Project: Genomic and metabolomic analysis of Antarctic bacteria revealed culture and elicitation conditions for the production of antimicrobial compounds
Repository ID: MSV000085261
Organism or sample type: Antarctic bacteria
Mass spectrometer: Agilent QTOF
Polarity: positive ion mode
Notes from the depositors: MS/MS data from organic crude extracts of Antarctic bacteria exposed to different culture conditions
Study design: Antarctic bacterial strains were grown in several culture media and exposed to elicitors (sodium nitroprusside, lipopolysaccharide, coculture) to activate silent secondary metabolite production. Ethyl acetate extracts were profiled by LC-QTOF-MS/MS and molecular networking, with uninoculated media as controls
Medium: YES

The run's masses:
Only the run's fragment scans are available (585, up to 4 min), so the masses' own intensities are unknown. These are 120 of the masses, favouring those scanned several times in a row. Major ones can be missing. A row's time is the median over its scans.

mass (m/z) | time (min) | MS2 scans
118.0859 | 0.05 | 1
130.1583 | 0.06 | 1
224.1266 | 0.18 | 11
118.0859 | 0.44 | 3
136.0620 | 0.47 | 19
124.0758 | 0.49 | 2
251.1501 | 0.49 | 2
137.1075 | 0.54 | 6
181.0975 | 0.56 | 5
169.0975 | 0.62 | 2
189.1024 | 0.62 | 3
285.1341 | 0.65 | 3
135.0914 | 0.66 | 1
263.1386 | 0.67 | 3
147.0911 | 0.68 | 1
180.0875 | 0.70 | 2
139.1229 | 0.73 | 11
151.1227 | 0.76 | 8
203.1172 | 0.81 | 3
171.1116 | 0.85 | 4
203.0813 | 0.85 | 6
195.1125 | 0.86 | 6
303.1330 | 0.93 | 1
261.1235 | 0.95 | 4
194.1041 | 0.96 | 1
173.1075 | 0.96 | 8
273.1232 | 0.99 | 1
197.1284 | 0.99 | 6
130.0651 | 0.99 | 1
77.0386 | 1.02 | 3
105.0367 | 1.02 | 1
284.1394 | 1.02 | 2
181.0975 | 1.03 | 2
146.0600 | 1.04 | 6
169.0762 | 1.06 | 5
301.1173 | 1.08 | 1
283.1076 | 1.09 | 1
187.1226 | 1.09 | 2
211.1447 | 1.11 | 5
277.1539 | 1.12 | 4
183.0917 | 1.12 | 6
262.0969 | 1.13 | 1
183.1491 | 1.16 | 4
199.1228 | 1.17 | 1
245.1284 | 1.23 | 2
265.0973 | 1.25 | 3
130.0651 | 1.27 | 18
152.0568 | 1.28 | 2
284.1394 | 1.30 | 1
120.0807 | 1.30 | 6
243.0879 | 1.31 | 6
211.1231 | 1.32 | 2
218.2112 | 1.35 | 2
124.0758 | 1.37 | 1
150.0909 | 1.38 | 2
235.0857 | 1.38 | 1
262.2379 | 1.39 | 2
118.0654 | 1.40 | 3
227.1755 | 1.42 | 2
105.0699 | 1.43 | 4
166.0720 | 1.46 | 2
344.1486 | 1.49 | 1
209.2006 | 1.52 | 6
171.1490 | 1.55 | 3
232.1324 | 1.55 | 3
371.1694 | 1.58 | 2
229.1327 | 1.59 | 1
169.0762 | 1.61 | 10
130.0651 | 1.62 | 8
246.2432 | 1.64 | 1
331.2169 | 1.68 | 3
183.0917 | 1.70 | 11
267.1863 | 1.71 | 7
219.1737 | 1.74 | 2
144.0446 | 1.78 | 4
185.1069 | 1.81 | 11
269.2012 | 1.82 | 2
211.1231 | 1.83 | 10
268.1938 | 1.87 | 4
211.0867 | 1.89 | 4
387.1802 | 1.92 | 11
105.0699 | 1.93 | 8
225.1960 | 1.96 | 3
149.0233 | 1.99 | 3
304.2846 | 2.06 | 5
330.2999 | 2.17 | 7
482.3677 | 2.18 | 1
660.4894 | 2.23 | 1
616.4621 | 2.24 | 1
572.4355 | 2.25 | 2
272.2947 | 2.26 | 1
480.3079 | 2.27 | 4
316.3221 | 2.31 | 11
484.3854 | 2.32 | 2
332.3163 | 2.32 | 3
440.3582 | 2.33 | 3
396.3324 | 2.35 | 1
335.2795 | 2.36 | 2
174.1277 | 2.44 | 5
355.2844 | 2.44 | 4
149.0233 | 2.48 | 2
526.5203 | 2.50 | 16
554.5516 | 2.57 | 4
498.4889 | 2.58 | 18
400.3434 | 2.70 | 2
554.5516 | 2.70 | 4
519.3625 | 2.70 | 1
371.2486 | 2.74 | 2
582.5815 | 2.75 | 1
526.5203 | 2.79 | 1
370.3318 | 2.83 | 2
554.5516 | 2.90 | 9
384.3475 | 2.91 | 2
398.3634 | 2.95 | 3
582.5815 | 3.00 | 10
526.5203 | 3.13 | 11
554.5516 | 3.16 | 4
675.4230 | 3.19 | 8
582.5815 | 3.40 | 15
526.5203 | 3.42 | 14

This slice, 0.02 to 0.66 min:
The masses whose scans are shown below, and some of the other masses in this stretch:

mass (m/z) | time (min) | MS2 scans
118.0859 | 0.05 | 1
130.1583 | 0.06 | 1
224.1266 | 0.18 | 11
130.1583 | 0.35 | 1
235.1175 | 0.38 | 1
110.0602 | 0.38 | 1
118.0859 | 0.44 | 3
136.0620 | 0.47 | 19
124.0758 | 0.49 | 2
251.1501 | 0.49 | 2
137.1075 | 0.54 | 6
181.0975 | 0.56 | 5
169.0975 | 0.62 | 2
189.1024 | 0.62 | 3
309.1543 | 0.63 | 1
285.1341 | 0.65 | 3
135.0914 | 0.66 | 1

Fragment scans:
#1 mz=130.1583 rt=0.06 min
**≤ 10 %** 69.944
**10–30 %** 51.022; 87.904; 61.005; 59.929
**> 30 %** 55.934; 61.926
Best ion formula, uncertain: C8H20N+. Some main peaks are unassigned, so the spectrum may be mixed.

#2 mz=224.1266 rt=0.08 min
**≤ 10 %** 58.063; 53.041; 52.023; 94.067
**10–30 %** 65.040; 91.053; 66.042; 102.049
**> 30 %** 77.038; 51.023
Composition C12H18NO3+; not identified further. This scan alone may not settle the call.

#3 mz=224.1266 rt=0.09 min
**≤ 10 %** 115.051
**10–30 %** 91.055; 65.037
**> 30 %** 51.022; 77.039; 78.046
Composition C12H18NO3+; not identified further. This scan alone may not settle the call.

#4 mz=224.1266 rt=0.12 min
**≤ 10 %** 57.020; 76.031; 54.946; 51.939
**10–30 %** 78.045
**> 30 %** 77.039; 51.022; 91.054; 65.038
Composition C12H18NO3+; not identified further. This scan alone may not settle the call.

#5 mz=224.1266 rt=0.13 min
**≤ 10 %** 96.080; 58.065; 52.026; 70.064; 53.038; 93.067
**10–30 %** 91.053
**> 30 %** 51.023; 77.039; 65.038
Composition C12H18NO3+; not identified further. This scan alone may not settle the call.

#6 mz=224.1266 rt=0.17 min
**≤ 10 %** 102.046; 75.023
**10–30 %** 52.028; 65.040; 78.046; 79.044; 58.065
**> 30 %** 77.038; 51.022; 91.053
Composition C12H18NO3+; not identified further. This scan alone may not settle the call.

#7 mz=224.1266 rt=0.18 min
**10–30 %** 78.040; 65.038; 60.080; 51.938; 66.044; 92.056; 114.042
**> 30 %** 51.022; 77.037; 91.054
Composition C12H18NO3+; not identified further. This scan alone may not settle the call.

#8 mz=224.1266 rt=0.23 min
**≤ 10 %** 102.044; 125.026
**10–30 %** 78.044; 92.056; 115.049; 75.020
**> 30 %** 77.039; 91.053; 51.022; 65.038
Composition C12H18NO3+; not identified further. This scan alone may not settle the call.

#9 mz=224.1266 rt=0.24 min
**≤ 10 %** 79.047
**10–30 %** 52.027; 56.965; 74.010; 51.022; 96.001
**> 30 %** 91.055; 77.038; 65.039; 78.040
Composition C12H18NO3+; not identified further. This scan alone may not settle the call.

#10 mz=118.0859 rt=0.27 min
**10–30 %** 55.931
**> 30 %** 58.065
Composition C5H12NO2+; not identified further.

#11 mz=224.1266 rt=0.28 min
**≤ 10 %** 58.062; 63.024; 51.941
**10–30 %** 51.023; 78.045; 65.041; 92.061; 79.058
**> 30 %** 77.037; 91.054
Composition C12H18NO3+; not identified further. This scan alone may not settle the call.

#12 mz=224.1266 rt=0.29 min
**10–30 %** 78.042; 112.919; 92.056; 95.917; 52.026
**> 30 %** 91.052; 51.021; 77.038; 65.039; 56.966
Composition C12H18NO3+; not identified further. This scan alone may not settle the call. Some main peaks are unassigned, so the spectrum may be mixed.

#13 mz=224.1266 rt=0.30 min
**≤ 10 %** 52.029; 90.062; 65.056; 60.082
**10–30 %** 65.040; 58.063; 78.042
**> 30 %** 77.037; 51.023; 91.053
Composition C12H18NO3+; not identified further. This scan alone may not settle the call.

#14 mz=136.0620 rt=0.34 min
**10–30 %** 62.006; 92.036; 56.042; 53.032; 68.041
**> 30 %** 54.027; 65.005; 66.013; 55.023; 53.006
Best ion formula, uncertain: C5H6N5+. This scan alone may not settle the call. Some main peaks are unassigned, so the spectrum may be mixed.

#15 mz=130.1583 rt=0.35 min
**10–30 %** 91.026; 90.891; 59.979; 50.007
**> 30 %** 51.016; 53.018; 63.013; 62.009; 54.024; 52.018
Best ion formula, uncertain: C8H20N+. Some main peaks are unassigned, so the spectrum may be mixed.

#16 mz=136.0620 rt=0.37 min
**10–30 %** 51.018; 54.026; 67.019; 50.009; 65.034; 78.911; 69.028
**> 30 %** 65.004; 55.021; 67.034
Best ion formula, uncertain: C5H6N5+. This scan alone may not settle the call. Some main peaks are unassigned, so the spectrum may be mixed.

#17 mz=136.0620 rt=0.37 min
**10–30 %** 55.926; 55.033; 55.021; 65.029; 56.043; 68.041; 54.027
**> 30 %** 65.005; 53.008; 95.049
Best ion formula, uncertain: C5H6N5+. This scan alone may not settle the call. Some main peaks are unassigned, so the spectrum may be mixed.

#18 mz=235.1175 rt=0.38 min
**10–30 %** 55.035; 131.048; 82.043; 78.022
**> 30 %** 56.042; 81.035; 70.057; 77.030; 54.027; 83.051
Composition C11H15N4O2+; not identified further. This scan alone may not settle the call. Some main peaks are unassigned, so the spectrum may be mixed.

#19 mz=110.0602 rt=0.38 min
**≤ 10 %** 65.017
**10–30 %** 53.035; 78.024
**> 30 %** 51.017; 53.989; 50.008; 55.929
Composition C6H8NO+; not identified further. Some main peaks are unassigned, so the spectrum may be mixed.

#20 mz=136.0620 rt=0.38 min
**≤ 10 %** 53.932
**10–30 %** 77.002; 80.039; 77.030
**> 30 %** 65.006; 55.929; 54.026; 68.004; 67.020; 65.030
Best ion formula, uncertain: C5H6N5+. This scan alone may not settle the call. Some main peaks are unassigned, so the spectrum may be mixed.

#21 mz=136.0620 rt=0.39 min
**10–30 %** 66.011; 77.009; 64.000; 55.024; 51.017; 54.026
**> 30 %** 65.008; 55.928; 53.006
Best ion formula, uncertain: C5H6N5+. This scan alone may not settle the call. Some main peaks are unassigned, so the spectrum may be mixed.

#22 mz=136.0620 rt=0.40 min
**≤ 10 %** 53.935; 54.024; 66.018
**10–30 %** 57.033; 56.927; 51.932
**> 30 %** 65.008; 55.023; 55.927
Best ion formula, uncertain: C5H6N5+. Some main peaks are unassigned, so the spectrum may be mixed.

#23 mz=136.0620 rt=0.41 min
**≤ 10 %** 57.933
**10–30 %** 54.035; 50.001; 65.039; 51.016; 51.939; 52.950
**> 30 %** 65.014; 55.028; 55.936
Composition C5H6N5+; not identified further. This scan alone may not settle the call.

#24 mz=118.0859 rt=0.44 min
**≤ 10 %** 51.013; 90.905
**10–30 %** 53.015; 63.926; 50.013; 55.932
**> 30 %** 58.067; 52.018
Composition C5H12NO2+; not identified further. This scan alone may not settle the call. Some main peaks are unassigned, so the spectrum may be mixed.

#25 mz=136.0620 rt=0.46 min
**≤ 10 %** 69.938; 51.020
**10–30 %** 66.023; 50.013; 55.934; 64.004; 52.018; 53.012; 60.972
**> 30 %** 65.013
Fragments: 65.013 C3HN2+, 53.012 C2HN2+, 52.018 C3H2N+. Composition C5H6N5+; not identified further.

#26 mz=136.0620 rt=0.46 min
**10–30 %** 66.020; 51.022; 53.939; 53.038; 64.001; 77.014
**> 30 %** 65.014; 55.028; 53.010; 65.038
Fragments: 77.014 C4HN2+, 65.014 C3HN2+, 55.028 C2H3N2+. Composition C5H6N5+; not identified further.

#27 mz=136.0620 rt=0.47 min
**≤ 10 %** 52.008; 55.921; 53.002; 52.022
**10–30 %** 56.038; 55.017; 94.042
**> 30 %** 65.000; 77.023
Best ion formula, uncertain: C5H6N5+. Some main peaks are unassigned, so the spectrum may be mixed.

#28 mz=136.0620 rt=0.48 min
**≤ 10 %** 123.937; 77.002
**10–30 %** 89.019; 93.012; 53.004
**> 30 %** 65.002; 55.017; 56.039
Best ion formula, uncertain: C5H6N5+. This scan alone may not settle the call. Some main peaks are unassigned, so the spectrum may be mixed.

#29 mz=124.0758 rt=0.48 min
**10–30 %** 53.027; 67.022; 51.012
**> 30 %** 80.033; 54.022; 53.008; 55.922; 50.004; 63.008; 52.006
Composition C7H10NO+; not identified further. This scan alone may not settle the call. Some main peaks are unassigned, so the spectrum may be mixed.

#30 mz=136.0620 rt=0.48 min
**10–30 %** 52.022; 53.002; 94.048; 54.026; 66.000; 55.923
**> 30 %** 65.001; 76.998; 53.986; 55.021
Best ion formula, uncertain: C5H6N5+. This scan alone may not settle the call. Some main peaks are unassigned, so the spectrum may be mixed.

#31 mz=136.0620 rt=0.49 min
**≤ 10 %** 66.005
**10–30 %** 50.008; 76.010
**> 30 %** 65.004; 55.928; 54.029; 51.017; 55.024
Best ion formula, uncertain: C5H6N5+. This scan alone may not settle the call. Some main peaks are unassigned, so the spectrum may be mixed.

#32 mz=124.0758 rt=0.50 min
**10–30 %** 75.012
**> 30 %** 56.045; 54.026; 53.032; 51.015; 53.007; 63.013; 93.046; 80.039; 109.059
Composition C7H10NO+; not identified further. This scan alone may not settle the call. Some main peaks are unassigned, so the spectrum may be mixed.

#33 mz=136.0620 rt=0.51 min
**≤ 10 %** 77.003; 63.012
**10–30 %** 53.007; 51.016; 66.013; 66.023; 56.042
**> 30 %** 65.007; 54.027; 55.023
Best ion formula, uncertain: C5H6N5+. This scan alone may not settle the call. Some main peaks are unassigned, so the spectrum may be mixed.

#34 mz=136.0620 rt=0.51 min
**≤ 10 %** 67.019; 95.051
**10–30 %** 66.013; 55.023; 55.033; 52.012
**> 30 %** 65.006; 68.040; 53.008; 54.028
Best ion formula, uncertain: C5H6N5+. This scan alone may not settle the call. Some main peaks are unassigned, so the spectrum may be mixed.

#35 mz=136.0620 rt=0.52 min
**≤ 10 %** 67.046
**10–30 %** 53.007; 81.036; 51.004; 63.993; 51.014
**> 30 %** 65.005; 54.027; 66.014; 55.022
Best ion formula, uncertain: C5H6N5+. This scan alone may not settle the call. Some main peaks are unassigned, so the spectrum may be mixed.

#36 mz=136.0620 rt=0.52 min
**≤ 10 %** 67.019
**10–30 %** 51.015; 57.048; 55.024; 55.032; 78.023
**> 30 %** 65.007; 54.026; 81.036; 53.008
Best ion formula, uncertain: C5H6N5+. This scan alone may not settle the call. Some main peaks are unassigned, so the spectrum may be mixed.

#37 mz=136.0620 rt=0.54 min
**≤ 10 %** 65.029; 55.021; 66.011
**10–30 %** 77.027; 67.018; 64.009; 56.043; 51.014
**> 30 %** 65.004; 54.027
Best ion formula, uncertain: C5H6N5+. This scan alone may not settle the call. Some main peaks are unassigned, so the spectrum may be mixed.

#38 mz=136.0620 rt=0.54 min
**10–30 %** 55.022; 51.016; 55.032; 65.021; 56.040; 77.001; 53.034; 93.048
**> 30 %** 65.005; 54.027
Best ion formula, uncertain: C5H6N5+. This scan alone may not settle the call. Some main peaks are unassigned, so the spectrum may be mixed.

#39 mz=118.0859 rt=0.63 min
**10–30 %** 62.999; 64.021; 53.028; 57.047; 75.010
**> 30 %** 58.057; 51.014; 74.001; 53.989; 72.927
Composition C5H12NO2+; not identified further. This scan alone may not settle the call. Some main peaks are unassigned, so the spectrum may be mixed.

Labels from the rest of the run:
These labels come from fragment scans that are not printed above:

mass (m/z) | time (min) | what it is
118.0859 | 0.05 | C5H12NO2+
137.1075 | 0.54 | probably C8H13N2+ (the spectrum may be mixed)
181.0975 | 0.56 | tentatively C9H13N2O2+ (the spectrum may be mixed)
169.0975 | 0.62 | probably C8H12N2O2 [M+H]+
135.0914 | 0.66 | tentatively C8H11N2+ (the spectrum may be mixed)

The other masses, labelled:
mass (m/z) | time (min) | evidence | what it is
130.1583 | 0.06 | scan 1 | tentatively C8H20N+ (the spectrum may be mixed)
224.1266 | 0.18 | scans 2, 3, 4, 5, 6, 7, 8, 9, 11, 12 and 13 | probably C12H18NO3+
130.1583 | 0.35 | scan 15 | tentatively C8H20N+ (the spectrum may be mixed)
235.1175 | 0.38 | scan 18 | probably C11H15N4O2+ (the spectrum may be mixed)
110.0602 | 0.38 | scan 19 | probably C6H8NO+ (the spectrum may be mixed)
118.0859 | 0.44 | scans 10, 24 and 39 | C5H12NO2+
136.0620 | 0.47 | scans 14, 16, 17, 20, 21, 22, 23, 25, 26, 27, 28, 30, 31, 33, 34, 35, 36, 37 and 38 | tentatively C5H6N5+ (the spectrum may be mixed)
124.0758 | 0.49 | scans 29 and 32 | probably C7H10NO+ (the spectrum may be mixed)
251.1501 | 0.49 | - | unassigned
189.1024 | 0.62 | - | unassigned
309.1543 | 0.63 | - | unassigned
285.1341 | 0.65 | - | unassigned